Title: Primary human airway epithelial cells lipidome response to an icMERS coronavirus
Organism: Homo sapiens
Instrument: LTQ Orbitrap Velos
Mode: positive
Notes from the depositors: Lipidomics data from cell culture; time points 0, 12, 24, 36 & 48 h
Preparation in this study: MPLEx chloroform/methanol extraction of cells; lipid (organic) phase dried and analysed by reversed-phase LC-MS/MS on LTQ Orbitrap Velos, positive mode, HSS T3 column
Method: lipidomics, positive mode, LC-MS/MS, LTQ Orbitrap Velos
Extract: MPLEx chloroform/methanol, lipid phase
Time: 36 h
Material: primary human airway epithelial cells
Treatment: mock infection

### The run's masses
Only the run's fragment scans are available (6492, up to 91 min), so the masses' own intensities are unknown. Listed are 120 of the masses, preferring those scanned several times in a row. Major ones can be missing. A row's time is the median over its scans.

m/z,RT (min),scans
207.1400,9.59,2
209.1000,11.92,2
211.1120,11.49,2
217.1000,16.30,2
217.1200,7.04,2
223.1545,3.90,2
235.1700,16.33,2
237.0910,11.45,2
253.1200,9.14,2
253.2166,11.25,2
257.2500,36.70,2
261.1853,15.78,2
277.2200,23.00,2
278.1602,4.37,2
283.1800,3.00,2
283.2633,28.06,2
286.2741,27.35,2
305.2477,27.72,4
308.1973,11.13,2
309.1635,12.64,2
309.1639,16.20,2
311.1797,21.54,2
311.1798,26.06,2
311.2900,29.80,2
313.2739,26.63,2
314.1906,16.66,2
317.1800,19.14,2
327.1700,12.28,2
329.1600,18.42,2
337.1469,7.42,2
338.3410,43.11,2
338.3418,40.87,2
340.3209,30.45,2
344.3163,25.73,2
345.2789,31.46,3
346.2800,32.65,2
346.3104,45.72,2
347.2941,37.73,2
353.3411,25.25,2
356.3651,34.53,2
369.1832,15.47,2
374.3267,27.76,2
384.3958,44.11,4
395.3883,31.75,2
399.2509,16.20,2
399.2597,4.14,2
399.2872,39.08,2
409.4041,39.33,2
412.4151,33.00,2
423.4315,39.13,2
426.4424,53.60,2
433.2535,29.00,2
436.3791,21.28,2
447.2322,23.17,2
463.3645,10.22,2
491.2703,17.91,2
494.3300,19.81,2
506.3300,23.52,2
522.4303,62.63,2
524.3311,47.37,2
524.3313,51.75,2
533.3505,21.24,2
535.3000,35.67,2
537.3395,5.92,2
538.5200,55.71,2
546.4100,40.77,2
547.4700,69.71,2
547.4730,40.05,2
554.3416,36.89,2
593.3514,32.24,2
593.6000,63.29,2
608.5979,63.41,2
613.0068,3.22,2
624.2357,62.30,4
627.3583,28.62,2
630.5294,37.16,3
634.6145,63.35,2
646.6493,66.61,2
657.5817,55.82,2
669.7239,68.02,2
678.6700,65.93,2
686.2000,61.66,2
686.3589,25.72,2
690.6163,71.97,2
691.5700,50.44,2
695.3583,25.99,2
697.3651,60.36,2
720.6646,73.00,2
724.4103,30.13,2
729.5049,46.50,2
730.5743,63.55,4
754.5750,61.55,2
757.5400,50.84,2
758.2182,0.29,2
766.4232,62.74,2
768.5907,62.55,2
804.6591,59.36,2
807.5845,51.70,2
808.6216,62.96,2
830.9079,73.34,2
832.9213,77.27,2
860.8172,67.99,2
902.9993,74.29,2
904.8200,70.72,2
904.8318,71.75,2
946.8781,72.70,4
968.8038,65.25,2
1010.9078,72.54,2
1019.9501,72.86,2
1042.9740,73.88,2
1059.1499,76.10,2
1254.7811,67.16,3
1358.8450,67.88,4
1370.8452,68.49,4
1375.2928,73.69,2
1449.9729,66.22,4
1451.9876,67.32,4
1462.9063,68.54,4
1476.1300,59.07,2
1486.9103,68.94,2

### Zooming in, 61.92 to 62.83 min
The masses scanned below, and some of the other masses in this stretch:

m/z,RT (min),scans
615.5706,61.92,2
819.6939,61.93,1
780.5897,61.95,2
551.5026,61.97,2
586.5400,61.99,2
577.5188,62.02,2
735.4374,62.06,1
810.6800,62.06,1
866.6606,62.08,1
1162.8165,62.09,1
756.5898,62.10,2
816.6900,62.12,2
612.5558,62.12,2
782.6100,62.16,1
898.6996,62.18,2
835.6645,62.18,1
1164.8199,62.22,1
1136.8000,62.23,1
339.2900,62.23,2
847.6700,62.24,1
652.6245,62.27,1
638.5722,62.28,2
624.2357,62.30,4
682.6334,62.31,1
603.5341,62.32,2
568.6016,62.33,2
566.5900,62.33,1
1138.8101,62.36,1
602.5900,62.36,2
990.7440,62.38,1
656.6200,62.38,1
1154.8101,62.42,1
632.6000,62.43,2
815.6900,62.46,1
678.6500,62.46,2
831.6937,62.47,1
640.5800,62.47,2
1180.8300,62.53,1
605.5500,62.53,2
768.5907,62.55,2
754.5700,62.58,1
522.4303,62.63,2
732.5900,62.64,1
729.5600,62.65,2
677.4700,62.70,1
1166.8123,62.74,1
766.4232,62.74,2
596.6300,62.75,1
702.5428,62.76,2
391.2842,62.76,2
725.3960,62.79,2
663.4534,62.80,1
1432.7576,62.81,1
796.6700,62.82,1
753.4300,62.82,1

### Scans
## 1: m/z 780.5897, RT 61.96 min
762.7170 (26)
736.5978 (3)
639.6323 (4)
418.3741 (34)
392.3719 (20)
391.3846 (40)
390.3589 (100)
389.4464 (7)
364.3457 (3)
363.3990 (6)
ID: Likely the lipid PE 40:3 (C45H84NO8P, [M+H-H2O]+). (p = 0.77).
Peak formulas, by exact mass:
- 363.3990: C26H51+
- 390.3589: C22H48NO4+

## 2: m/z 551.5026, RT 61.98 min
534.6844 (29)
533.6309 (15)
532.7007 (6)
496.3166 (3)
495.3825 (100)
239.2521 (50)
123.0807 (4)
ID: Composition C35H67O4+; not identified further. This scan alone may not settle the call.

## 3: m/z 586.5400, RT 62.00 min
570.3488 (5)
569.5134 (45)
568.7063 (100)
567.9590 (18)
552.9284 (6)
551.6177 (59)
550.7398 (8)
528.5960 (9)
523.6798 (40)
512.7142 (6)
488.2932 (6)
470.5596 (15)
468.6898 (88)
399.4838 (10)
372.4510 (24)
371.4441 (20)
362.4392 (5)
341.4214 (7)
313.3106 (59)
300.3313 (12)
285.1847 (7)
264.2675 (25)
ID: Ion formula probably C35H72NO5+.

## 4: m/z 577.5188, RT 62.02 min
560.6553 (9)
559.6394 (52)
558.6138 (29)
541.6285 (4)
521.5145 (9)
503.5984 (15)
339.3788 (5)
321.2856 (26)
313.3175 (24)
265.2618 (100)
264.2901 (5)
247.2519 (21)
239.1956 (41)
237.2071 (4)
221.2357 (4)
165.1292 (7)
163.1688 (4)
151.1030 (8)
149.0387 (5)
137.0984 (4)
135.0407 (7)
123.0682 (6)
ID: Composition C37H69O4+; not identified further. This scan alone may not settle the call.

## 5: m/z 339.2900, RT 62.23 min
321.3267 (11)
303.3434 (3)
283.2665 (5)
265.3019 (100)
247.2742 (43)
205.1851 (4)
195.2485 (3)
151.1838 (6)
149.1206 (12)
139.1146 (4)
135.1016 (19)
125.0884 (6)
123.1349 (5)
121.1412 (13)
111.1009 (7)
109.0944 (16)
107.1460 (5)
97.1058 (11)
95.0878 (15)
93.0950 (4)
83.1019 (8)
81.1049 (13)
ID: Composition C21H39O3+; not identified further. This scan alone may not settle the call. Much of the strong signal is not assigned to this ion.

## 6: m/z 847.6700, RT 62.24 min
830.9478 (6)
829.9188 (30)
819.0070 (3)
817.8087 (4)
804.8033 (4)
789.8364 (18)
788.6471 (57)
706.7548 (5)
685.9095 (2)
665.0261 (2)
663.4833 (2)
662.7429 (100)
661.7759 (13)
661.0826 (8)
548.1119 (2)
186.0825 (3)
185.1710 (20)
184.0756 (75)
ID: Ion formula probably C50H92N2O6P+. Much of the strong signal is not assigned to this ion.

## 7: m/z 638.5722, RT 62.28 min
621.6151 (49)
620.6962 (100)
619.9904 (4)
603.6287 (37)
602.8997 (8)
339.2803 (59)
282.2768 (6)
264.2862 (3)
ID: Ion formula probably C39H76NO5+. Much of the strong signal is not assigned to this ion.

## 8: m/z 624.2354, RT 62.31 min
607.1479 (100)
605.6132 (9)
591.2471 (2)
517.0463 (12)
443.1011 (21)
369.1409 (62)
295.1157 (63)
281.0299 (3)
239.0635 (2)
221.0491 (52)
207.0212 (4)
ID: Reads as siloxane background ion. This scan alone may not settle the call. (p = 0.93)

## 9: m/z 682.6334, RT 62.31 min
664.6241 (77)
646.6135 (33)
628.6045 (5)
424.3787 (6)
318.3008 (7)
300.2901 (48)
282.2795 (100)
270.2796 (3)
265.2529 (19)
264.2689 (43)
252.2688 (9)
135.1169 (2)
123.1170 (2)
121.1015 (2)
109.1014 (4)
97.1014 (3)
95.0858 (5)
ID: A weak lead: Cer 42:1;O4, C42H83NO5, [M+H]+. (p = 0.55).
Peak formulas, by exact mass:
- 95.0858: C7H11+
- 109.1014: C8H13+
- 252.2688: C17H34N+
- 264.2689: C18H34N+
- 265.2529: C18H33O+
- 282.2795: C18H36NO+
- 300.2901: C18H38NO2+
- 318.3008: C18H40NO3+
- 424.3787: C26H50NO3+
- 628.6045: C42H78NO2+ loss of 3 H2O
- 646.6135: C42H80NO3+ loss of 2 H2O
- 664.6241: C42H82NO4+ loss of H2O

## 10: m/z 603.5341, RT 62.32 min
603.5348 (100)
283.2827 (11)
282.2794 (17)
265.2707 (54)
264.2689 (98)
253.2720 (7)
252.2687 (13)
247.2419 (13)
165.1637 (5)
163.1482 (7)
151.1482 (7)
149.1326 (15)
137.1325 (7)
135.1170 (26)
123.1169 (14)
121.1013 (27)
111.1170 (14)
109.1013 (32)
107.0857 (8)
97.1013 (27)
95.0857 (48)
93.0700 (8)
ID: Ion formula probably C39H71O4+. This scan alone may not settle the call. (p = 0.83).
Peak formulas, by exact mass:
- 93.0700: C7H9+
- 95.0857: C7H11+
- 97.1013: C7H13+
- 107.0857: C8H11+
- 109.1013: C8H13+
- 111.1170: C8H15+
- 121.1013: C9H13+
- 123.1169: C9H15+
- 135.1170: C10H15+
- 137.1325: C10H17+
- 149.1326: C11H17+
- 151.1482: C11H19+
- 163.1482: C12H19+
- 165.1637: C12H21+
- 247.2419: C18H31+
- 603.5348: C39H71O4+ precursor

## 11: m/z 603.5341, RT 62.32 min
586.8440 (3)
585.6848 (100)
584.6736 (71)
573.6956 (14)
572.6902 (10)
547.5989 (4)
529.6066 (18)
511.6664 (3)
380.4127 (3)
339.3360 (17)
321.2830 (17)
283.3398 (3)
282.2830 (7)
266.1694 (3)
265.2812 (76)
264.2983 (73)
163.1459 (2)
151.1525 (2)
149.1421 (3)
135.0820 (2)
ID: Ion formula probably C39H71O4+. This scan alone may not settle the call. Much of the strong signal is not assigned to this ion.

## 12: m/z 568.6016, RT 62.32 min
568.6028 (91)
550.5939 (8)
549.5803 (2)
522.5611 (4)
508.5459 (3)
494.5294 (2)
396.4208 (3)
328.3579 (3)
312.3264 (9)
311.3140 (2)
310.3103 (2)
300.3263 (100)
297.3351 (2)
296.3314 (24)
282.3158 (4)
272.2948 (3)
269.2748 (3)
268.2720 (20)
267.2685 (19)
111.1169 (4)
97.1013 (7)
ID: Ranked ion formulas (unconfirmed): C37H78NO2+ 0.88. The first would be C37H77NO2 as [M+H]+. Under C37H78NO2+: fragment formulas: 550.5939 C37H76NO+, 312.3264 C20H42NO+, 300.3263 C19H42NO+, 296.3314 C20H42N+, 282.3158 C19H40N+, 267.2685 C18H35O+, 97.1013 C7H13+.

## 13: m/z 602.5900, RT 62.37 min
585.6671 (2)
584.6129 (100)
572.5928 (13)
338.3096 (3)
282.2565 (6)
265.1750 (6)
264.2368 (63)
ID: Composition C40H76NO2+; not identified further. This scan alone may not settle the call. Much of the strong signal is not assigned to this ion.

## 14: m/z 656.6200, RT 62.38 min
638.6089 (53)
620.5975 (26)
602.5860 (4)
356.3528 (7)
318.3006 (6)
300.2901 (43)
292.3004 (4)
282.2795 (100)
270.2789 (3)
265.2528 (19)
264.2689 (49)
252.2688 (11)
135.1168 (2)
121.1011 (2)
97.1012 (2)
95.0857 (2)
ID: A weak lead: Cer 40:0;O4, C40H81NO5, [M+H]+. (p = 0.55).
Peak formulas, by exact mass:
- 252.2688: C17H34N+
- 264.2689: C18H34N+
- 265.2528: C18H33O+
- 282.2795: C18H36NO+
- 300.2901: C18H38NO2+
- 318.3006: C18H40NO3+
- 356.3528: C22H46NO2+
- 602.5860: C40H76NO2+ loss of 3 H2O
- 620.5975: C40H78NO3+ loss of 2 H2O
- 638.6089: C40H80NO4+ loss of H2O

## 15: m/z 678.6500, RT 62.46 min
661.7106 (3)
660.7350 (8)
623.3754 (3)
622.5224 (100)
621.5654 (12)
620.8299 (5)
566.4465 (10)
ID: Reads as inorganic or metal-containing ion. (p = 0.65)

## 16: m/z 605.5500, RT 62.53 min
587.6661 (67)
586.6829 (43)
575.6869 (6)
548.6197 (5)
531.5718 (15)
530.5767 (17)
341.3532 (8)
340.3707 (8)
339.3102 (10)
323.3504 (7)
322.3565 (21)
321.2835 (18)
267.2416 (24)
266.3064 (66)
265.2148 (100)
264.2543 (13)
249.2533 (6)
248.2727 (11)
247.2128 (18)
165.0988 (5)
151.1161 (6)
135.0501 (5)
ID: Composition C39H73O4+; not identified further. This scan alone may not settle the call.

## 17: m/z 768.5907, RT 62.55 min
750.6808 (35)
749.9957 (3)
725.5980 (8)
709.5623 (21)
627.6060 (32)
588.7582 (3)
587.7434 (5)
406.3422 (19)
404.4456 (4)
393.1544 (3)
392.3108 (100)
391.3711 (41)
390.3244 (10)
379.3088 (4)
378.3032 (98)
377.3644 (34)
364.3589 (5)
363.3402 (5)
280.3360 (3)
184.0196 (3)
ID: Ion formula probably C44H83NO7P+. (p = 0.58).
Peak formulas, by exact mass:
- 364.3589: C24H46NO+
- 627.6060: C43H79O2+

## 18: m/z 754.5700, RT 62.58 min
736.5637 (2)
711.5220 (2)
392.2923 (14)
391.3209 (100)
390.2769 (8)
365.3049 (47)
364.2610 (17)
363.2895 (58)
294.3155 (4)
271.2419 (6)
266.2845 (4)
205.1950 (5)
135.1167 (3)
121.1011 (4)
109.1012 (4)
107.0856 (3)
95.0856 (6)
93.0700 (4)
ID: Ion formula probably C41H82NNaO7P+. Another ion of the same compound would help confirm this. (p = 0.60).
Peak formulas, by exact mass:
- 95.0856: C7H11+
- 205.1950: C15H25+
- 271.2419: C20H31+
- 294.3155: C20H40N+
- 363.2895: C23H39O3+
- 391.3209: C25H43O3+

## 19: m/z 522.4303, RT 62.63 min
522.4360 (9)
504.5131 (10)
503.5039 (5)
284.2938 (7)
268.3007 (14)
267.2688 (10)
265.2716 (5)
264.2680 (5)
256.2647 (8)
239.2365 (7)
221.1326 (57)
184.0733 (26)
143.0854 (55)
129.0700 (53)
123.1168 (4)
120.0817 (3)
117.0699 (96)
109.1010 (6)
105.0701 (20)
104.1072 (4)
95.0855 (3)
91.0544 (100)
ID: Ranked ion formulas (unconfirmed): C35H56NO2+ 0.85. Under C35H56NO2+: assigned product ions: 284.2938 C18H38NO+, 268.3007 C18H38N+, 267.2688 C18H35O+, 264.2680 C18H34N+, 256.2647 C16H34NO+, 239.2365 C16H31O+, 221.1326 C17H17+, 143.0854 C11H11+, 129.0700 C10H9+, 117.0699 C9H9+, 109.1010 C8H13+, 105.0701 C8H9+, 91.0544 C7H7+.

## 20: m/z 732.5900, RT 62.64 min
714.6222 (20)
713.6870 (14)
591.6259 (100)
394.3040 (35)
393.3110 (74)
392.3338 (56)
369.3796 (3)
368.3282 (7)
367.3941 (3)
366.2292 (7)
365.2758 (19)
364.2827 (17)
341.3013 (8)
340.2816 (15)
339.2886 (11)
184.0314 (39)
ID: Ion formula probably C41H83NO7P+.

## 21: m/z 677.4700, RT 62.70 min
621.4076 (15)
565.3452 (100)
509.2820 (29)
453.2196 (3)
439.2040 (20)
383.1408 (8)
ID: Ion formula probably C43H66O4P+. (p = 0.52).
Peak formulas, by exact mass:
- 383.1408: C22H24O4P+
- 439.2040: C26H32O4P+
- 509.2820: C31H42O4P+
- 565.3452: C35H50O4P+
- 621.4076: C39H58O4P+ loss of C4H8

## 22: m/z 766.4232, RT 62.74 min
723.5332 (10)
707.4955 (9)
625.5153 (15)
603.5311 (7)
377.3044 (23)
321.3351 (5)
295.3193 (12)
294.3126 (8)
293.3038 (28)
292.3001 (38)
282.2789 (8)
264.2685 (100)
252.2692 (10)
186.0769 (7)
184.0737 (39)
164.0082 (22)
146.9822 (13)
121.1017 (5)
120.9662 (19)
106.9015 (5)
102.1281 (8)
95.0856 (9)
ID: By mass alone: 121.1017 C9H13+, 102.1281 C6H16N+, 95.0856 C7H11+.

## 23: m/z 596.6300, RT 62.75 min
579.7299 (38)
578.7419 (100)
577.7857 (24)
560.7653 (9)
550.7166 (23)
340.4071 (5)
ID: Reads as inorganic or metal-containing ion. (p = 0.80)

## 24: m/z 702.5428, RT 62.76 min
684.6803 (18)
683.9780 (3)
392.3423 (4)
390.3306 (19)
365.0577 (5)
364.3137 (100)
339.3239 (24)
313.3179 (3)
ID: C39H77NO7P+; most likely C39H76NO7P as [M+H]+. No structure assigned. (p = 0.92) Class: Glycerophospholipids. This scan alone may not settle the call.

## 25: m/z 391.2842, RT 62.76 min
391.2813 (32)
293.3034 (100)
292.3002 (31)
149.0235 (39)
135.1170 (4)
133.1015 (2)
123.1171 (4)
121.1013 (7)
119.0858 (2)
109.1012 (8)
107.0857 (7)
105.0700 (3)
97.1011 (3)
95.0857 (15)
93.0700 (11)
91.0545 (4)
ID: Ion formula probably C24H39O4+. This spectrum alone may not be enough to confirm it. Much of the strong signal is not assigned to this ion.

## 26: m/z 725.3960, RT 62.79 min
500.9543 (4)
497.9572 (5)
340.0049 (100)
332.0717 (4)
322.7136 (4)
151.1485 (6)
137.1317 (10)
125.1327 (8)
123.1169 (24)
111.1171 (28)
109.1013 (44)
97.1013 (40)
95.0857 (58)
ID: By mass alone: 151.1485 C11H19+, 125.1327 C9H17+, 123.1169 C9H15+, 111.1171 C8H15+, 109.1013 C8H13+, 97.1013 C7H13+, 95.0857 C7H11+.

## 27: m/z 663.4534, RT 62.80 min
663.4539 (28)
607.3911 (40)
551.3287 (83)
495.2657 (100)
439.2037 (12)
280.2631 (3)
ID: Likely Tris(2,4-di-tert-butylphenyl)phosphate, CC(C)(C)c1ccc(OP(=O)(Oc2ccc(C(C)(C)C)cc2C(C)(C)C)Oc2ccc(C(C)(C)C)cc2C(C)(C)C)c(C(C)(C)C)c1 (C42H63O4P, [M+H]+). (p = 0.80). Class: Organic phosphoric acids and derivatives.
Peak formulas, by exact mass:
- 439.2037: C26H32O4P+
- 495.2657: C30H40O4P+
- 551.3287: C34H48O4P+
- 607.3911: C38H56O4P+ loss of C4H8
- 663.4539: C42H64O4P+ precursor
Structure candidates for C42H63O4P [M+H]+, most likely first:
- Tris(2,4-di-tert-butylphenyl)phosphate, CC(C)(C)c1ccc(OP(=O)(Oc2ccc(C(C)(C)C)cc2C(C)(C)C)Oc2ccc(C(C)(C)C)cc2C(C)(C)C)c(C(C)(C)C)c1 0.80
- tris(3,5-ditert-butylphenyl) phosphate, CC(C)(C)c1cc(OP(=O)(Oc2cc(C(C)(C)C)cc(C(C)(C)C)c2)Oc2cc(C(C)(C)C)cc(C(C)(C)C)c2)cc(C(C)(C)C)c1 0.04
- none of these 0.16

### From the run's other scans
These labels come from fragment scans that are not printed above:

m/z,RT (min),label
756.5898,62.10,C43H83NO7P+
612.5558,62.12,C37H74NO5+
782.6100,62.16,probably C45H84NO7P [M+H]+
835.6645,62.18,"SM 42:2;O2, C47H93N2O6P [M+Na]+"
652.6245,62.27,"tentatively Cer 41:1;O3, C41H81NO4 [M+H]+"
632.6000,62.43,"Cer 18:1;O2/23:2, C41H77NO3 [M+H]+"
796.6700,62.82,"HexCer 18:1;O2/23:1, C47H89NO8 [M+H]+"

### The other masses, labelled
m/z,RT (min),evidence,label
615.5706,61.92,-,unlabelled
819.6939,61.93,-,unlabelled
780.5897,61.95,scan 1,"likely PE 40:3, C45H84NO8P [M+H-H2O]+"
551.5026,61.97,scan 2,probably C35H67O4+
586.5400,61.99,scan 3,tentatively C35H72NO5+
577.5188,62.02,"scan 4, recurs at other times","probably C37H69O4+ (perhaps background, or a peak's tail)"
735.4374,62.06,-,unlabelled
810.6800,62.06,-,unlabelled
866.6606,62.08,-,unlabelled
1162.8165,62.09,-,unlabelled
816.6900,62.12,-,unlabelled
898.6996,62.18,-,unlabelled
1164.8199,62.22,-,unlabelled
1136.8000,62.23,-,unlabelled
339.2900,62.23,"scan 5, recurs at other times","probably C21H39O3+ (the spectrum may be mixed) (perhaps background, or a peak's tail)"
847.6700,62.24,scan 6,tentatively C50H92N2O6P+ (the spectrum may be mixed)
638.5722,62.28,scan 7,tentatively C39H76NO5+ (the spectrum may be mixed)
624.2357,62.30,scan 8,probably a siloxane background ion
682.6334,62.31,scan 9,"tentatively Cer 42:1;O4, C42H83NO5 [M+H]+"
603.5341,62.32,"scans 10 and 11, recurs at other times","tentatively C39H71O4+ (perhaps background, or a peak's tail)"
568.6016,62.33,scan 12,unlabelled
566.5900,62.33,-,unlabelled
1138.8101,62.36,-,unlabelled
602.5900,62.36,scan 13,probably C40H76NO2+ (the spectrum may be mixed)
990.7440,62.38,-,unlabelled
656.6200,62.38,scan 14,"tentatively Cer 40:0;O4, C40H81NO5 [M+H]+"
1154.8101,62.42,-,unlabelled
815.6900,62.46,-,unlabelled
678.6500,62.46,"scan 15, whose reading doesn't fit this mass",unlabelled
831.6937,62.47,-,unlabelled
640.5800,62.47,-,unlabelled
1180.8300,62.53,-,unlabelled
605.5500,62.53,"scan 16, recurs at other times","probably C39H73O4+ (perhaps background, or a peak's tail)"
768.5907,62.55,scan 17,tentatively C44H83NO7P+
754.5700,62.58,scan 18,tentatively C41H82NNaO7P+
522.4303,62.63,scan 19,unlabelled
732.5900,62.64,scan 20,tentatively C41H83NO7P+
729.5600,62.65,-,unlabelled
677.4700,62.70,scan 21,tentatively C43H66O4P+
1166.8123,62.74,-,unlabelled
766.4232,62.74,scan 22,unlabelled
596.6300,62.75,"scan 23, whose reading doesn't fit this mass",unlabelled
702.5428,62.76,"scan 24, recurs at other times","probably C39H76NO7P [M+H]+ (perhaps background, or a peak's tail)"
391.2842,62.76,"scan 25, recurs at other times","tentatively C24H39O4+ (the spectrum may be mixed) (perhaps background, or a peak's tail)"
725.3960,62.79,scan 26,unlabelled
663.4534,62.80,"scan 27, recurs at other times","likely Tris(2,4-di-tert-butylphenyl)phosphate, C42H63O4P [M+H]+, usually a lab contaminant (perhaps background, or a peak's tail)"
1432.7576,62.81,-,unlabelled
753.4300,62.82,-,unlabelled